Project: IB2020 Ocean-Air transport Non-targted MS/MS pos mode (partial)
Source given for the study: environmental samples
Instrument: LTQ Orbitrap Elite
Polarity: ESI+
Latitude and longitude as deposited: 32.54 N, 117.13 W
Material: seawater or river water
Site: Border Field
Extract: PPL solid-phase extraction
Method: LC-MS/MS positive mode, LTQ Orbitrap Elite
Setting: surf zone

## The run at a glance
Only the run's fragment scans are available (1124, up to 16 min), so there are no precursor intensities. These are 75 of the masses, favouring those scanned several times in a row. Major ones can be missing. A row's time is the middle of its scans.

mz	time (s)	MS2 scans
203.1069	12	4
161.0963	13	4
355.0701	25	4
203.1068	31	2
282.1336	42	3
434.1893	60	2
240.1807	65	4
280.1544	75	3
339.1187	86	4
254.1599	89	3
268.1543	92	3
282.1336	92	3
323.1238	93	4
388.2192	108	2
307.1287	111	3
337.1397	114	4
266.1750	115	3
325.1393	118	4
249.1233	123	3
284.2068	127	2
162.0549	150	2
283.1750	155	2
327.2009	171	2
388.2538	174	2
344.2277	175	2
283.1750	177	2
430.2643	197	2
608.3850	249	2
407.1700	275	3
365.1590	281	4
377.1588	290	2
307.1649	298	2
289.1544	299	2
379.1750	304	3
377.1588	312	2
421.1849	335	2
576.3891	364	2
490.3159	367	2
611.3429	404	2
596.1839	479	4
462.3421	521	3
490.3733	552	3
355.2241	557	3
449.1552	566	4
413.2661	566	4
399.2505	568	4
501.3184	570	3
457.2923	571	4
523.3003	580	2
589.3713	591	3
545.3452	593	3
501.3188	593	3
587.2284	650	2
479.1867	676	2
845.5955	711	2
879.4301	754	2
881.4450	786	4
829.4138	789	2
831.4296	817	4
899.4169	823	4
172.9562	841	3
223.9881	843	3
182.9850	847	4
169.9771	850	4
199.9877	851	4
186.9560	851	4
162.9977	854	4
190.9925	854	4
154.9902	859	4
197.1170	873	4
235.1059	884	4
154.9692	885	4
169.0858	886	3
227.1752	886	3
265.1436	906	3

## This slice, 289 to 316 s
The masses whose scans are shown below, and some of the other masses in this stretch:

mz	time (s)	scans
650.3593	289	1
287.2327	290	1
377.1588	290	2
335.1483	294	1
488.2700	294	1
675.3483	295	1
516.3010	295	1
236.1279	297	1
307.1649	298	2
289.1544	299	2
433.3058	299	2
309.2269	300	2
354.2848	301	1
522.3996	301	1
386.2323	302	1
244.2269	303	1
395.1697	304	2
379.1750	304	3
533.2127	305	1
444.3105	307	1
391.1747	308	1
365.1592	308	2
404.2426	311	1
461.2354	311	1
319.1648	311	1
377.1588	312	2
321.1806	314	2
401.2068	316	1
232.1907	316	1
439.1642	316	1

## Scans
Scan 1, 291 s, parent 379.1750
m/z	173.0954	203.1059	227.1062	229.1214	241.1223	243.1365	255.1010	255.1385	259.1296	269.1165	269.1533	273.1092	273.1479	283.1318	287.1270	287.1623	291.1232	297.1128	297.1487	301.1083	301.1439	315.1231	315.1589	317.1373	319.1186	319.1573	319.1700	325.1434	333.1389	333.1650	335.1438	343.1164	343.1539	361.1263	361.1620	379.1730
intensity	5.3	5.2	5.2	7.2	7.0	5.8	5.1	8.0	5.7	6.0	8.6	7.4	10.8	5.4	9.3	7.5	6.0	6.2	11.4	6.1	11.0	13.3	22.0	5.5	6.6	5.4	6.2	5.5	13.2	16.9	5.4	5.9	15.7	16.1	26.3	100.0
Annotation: Likely formula C20H26O7 ([M+H]+, ion C20H27O7+).

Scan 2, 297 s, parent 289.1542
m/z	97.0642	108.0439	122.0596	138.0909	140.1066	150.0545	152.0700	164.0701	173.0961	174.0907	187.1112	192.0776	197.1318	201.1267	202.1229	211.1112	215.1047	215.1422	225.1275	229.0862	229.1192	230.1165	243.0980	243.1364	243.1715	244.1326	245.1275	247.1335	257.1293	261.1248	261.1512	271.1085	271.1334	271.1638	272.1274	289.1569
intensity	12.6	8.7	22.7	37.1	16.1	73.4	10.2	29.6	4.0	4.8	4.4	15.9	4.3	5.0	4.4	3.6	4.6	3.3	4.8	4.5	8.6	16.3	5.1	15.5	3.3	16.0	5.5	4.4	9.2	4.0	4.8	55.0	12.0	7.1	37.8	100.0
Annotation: Precursor loses NH3 to 272.1274, CH3NO to 244.1326. By mass alone: 152.0700 C8H10NO2+, 140.1066 C8H14NO+, 138.0909 C8H12NO+, 122.0596 C7H8NO+, 108.0439 C6H6NO+, 97.0642 C6H9O+. Formula: undetermined. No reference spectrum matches.

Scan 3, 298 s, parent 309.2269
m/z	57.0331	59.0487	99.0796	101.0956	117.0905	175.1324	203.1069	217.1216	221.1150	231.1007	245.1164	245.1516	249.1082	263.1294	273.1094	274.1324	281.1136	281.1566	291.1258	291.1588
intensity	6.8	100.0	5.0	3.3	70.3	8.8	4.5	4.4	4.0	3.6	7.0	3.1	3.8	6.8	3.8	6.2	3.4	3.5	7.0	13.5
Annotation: Likely formula C15H32O6 ([M+H]+, ion C15H33O6+). This scan alone may not settle the call.
Annotated peaks:
57.0331 = C3H5O+
59.0487 = C3H7O+
99.0796 = C6H11O+
117.0905 = C6H13O2+ loss of C9H20O4
175.1324 = C9H19O3+ loss of C6H14O3

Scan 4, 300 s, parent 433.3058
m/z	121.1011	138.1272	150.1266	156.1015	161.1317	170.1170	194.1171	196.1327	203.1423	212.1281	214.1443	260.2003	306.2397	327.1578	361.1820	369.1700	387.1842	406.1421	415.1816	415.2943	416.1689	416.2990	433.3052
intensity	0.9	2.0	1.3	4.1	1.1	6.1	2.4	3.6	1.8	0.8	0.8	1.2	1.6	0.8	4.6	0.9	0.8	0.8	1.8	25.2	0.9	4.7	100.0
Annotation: Ion formula C25H41N2O4+; adduct and structure open.
Annotated peaks:
138.1272 = C9H16N+
150.1266 = C10H16N+
156.1015 = C8H14NO2+
161.1317 = C12H17+
170.1170 = C9H16NO2+
194.1171 = C11H16NO2+
196.1327 = C11H18NO2+
203.1423 = C14H19O+
260.2003 = C17H26NO+ loss of C8H15NO3
415.2943 = C25H39N2O3+ loss of H2O
433.3052 = C25H41N2O4+ precursor

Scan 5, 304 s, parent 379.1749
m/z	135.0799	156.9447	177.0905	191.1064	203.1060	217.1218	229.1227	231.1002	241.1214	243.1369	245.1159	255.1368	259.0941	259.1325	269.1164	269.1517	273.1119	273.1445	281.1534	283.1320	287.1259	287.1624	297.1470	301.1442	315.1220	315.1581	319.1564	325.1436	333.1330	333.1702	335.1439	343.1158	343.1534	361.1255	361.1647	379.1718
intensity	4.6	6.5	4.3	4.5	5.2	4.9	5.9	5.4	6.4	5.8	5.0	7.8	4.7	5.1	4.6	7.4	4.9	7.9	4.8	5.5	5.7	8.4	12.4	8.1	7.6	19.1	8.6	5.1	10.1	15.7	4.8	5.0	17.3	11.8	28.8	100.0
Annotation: Likely formula C20H26O7 ([M+H]+, ion C20H27O7+).
Annotated peaks:
135.0799 = C9H11O+
177.0905 = C11H13O2+
191.1064 = C12H15O2+ loss of C8H12O5
203.1060 = C13H15O2+ loss of C7H12O5
217.1218 = C14H17O2+ loss of C6H10O5
231.1002 = C14H15O3+ loss of C6H12O4
241.1214 = C16H17O2+ loss of C4H10O5
243.1369 = C16H19O2+ loss of C4H8O5
245.1159 = C15H17O3+ loss of C5H10O4
255.1368 = C17H19O2+ loss of C3H8O5
259.1325 = C16H19O3+ loss of C4H8O4
269.1164 = C17H17O3+
269.1517 = C18H21O2+ loss of C2H6O5
273.1119 = C16H17O4+ loss of C4H10O3
281.1534 = C19H21O2+
283.1320 = C18H19O3+
287.1259 = C17H19O4+ loss of C3H8O3
287.1624 = C18H23O3+ loss of C2H4O4
297.1470 = C19H21O3+
315.1220 = C18H19O5+
315.1581 = C19H23O4+ loss of CH2O2 + H2O
333.1330 = C18H21O6+ loss of C2H6O
343.1534 = C20H23O5+ loss of 2 H2O
379.1718 = C20H27O7+ precursor

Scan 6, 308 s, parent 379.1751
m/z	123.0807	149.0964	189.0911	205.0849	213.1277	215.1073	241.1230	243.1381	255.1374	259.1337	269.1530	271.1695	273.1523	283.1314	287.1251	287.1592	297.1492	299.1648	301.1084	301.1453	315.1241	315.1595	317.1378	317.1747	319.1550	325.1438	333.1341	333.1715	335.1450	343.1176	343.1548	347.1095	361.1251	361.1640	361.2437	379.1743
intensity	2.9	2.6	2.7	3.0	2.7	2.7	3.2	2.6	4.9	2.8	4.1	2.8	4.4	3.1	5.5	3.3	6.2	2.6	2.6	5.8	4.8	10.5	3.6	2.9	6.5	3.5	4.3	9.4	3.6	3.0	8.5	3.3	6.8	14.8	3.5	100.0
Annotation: Ion formula C20H27O7+; adduct and structure open. This scan alone may not settle the call.

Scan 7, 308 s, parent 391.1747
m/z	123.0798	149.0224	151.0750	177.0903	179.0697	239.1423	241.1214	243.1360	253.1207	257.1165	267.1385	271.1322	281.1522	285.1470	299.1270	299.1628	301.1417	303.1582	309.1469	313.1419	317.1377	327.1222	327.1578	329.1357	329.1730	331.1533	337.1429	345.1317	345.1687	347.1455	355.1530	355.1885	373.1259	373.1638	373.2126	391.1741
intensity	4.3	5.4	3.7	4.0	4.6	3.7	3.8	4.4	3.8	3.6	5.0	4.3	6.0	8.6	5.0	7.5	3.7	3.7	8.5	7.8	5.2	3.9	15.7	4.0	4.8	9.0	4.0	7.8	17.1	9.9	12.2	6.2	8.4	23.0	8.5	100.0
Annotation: Likely formula C21H26O7 ([M+H]+, ion C21H27O7+).
Annotated peaks:
123.0798 = C8H11O+
149.0224 = C8H5O3+
151.0750 = C9H11O2+
177.0903 = C11H13O2+
179.0697 = C10H11O3+
239.1423 = C17H19O+ loss of C4H8O6
241.1214 = C16H17O2+ loss of C5H10O5
253.1207 = C17H17O2+ loss of C4H10O5
257.1165 = C16H17O3+ loss of C5H10O4
271.1322 = C17H19O3+ loss of C4H8O4
281.1522 = C19H21O2+ loss of C2H6O5
285.1470 = C18H21O3+ loss of C3H6O4
299.1270 = C18H19O4+ loss of C3H8O3
299.1628 = C19H23O3+ loss of C2H4O4
301.1417 = C18H21O4+ loss of C3H6O3
303.1582 = C18H23O4+ loss of C3H4O3
309.1469 = C20H21O3+
313.1419 = C19H21O4+ loss of C2H6O3
317.1377 = C18H21O5+ loss of C3H6O2
327.1222 = C19H19O5+
327.1578 = C20H23O4+ loss of CH2O2 + H2O
329.1730 = C20H25O4+ loss of CH2O3
331.1533 = C19H23O5+ loss of C2H4O2
337.1429 = C21H21O4+ loss of 3 H2O
345.1317 = C19H21O6+ loss of C2H6O
345.1687 = C20H25O5+ loss of CH2O2
355.1530 = C21H23O5+ loss of 2 H2O
373.1638 = C21H25O6+ loss of H2O
391.1741 = C21H27O7+ precursor

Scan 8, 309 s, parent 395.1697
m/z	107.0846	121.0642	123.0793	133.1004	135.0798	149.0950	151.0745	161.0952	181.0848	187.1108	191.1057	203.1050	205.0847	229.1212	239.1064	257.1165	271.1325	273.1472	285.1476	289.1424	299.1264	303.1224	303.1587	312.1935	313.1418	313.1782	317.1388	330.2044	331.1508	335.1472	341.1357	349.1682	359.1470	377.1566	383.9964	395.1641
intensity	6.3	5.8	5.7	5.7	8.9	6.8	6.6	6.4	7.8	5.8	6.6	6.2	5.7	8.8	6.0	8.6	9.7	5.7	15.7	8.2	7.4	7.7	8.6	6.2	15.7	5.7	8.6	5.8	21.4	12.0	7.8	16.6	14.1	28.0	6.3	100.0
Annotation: Precursor loses 2 H2O to 359.1470, C2H4O2 to 335.1472. By mass alone: 149.0950 C10H13O+, 135.0798 C9H11O+, 133.1004 C10H13+, 121.0642 C8H9O+, 107.0846 C8H11+. Formula: undetermined. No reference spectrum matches.

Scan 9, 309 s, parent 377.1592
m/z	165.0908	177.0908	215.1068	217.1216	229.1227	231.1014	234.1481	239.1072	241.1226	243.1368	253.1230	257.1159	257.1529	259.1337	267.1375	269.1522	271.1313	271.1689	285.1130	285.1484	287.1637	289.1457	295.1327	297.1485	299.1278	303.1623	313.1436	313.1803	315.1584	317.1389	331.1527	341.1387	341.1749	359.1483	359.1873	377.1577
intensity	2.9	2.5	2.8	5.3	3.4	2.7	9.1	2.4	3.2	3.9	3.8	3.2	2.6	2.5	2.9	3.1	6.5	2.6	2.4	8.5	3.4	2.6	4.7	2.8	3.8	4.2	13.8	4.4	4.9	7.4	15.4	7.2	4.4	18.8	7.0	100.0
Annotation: Likely formula C20H24O7 ([M+H]+, ion C20H25O7+).

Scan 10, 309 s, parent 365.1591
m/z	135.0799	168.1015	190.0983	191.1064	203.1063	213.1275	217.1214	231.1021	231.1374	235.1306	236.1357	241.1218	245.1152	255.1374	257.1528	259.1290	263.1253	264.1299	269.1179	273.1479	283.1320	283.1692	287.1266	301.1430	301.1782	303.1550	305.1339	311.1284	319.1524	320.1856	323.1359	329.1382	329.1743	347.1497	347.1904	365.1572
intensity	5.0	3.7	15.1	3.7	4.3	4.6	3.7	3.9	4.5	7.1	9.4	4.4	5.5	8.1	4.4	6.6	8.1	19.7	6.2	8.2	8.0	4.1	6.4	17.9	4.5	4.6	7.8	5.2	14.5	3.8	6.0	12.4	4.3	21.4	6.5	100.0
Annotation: Ion formula C19H25O7+; adduct and structure open.

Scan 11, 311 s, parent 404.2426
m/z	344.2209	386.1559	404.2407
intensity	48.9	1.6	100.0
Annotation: Tentative composition C23H34NO5+.
Annotated peaks:
344.2209 = C21H30NO3+ loss of C2H4O2
404.2407 = C23H34NO5+ precursor

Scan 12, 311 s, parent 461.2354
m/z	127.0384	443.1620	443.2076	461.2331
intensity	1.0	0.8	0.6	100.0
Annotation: Ion formula C20H38NaO10+; adduct and structure open. Another ion of the same compound would help confirm this.

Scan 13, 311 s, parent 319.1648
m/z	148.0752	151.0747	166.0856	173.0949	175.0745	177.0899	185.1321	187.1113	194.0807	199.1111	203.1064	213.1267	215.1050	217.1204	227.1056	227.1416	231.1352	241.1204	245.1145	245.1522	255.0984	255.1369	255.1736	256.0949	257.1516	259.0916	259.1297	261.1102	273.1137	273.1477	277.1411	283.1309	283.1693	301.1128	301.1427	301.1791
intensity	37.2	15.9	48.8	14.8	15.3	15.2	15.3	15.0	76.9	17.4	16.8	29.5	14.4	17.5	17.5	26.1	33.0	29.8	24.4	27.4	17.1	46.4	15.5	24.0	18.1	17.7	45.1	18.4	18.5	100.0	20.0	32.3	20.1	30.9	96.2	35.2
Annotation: Tentative composition C17H23N2O4+.

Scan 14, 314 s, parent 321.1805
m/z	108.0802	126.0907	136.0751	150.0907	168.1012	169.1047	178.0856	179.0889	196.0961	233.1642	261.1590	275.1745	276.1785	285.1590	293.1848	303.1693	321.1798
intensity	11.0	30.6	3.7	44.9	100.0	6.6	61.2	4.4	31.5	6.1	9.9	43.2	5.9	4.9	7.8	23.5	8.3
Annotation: Likely formula C17H24N2O4 ([M+H]+, ion C17H25N2O4+).
Annotated peaks:
108.0802 = C7H10N+
126.0907 = C7H12NO+ loss of C10H13NO3
150.0907 = C9H12NO+ loss of C8H13NO3
168.1012 = C9H14NO2+ loss of C8H11NO2
178.0856 = C10H12NO2+ loss of C7H13NO2
196.0961 = C10H14NO3+ loss of C7H11NO
233.1642 = C14H21N2O+ loss of C3H4O3
261.1590 = C15H21N2O2+ loss of C2H4O2
275.1745 = C16H23N2O2+ loss of CH2O2
285.1590 = C17H21N2O2+ loss of 2 H2O
293.1848 = C16H25N2O3+ loss of CO
303.1693 = C17H23N2O3+ loss of H2O
321.1798 = C17H25N2O4+ precursor

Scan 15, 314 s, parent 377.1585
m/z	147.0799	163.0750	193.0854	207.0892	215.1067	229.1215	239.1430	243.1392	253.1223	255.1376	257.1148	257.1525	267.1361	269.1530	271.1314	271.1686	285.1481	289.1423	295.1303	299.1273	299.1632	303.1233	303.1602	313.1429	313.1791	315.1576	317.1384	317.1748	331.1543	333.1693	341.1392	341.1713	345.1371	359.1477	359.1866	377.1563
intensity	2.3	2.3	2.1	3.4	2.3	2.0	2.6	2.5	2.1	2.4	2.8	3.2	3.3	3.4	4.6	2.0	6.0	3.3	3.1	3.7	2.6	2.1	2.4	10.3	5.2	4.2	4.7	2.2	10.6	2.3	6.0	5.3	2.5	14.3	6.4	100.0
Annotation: Likely formula C20H24O7 ([M+H]+, ion C20H25O7+).
Annotated peaks:
147.0799 = C10H11O+
163.0750 = C10H11O2+
193.0854 = C11H13O3+ loss of C9H12O4
215.1067 = C14H15O2+ loss of C6H10O5
229.1215 = C15H17O2+ loss of C5H8O5
239.1430 = C17H19O+ loss of C3H6O6
253.1223 = C17H17O2+ loss of C3H8O5
255.1376 = C17H19O2+ loss of C3H6O5
257.1525 = C17H21O2+ loss of C3H4O5
267.1361 = C18H19O2+ loss of C2H6O5
269.1530 = C18H21O2+ loss of C2H4O5
271.1314 = C17H19O3+ loss of C3H6O4
271.1686 = C18H23O2+ loss of C2H2O5
285.1481 = C18H21O3+ loss of C2H4O4
289.1423 = C17H21O4+ loss of C3H4O3
299.1273 = C18H19O4+ loss of C2H6O3
299.1632 = C19H23O3+ loss of CH2O4
313.1429 = C19H21O4+ loss of CH2O2 + H2O
315.1576 = C19H23O4+ loss of CH2O3
333.1693 = C19H25O5+ loss of CO2
359.1477 = C20H23O6+ loss of H2O
377.1563 = C20H25O7+ precursor

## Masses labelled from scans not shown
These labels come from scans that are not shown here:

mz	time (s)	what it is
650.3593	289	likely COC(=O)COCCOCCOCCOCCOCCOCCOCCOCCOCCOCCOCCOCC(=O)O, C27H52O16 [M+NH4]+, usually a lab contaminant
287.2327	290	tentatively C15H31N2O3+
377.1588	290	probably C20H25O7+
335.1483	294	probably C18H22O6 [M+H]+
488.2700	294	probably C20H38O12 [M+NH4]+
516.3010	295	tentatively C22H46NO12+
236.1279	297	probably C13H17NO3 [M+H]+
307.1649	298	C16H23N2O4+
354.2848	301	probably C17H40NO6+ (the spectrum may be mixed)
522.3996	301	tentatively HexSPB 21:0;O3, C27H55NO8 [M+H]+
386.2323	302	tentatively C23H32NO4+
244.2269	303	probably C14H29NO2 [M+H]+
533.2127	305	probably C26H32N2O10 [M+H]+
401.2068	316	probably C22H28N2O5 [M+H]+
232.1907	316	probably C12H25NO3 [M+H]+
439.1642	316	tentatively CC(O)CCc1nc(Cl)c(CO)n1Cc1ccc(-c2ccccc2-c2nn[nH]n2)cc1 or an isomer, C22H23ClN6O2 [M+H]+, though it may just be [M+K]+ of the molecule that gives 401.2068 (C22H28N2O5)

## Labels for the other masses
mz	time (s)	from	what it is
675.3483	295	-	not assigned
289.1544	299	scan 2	not assigned
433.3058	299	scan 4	C25H41N2O4+
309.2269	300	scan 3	probably C15H32O6 [M+H]+
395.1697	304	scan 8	not assigned
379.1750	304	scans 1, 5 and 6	probably C20H26O7 [M+H]+
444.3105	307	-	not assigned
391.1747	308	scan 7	probably C21H26O7 [M+H]+
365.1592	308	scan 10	probably C19H25O7+
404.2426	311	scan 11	tentatively C23H34NO5+
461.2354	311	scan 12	probably C20H38NaO10+
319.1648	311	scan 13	tentatively C17H23N2O4+
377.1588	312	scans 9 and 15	probably C20H24O7 [M+H]+
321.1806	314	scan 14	probably C17H24N2O4 [M+H]+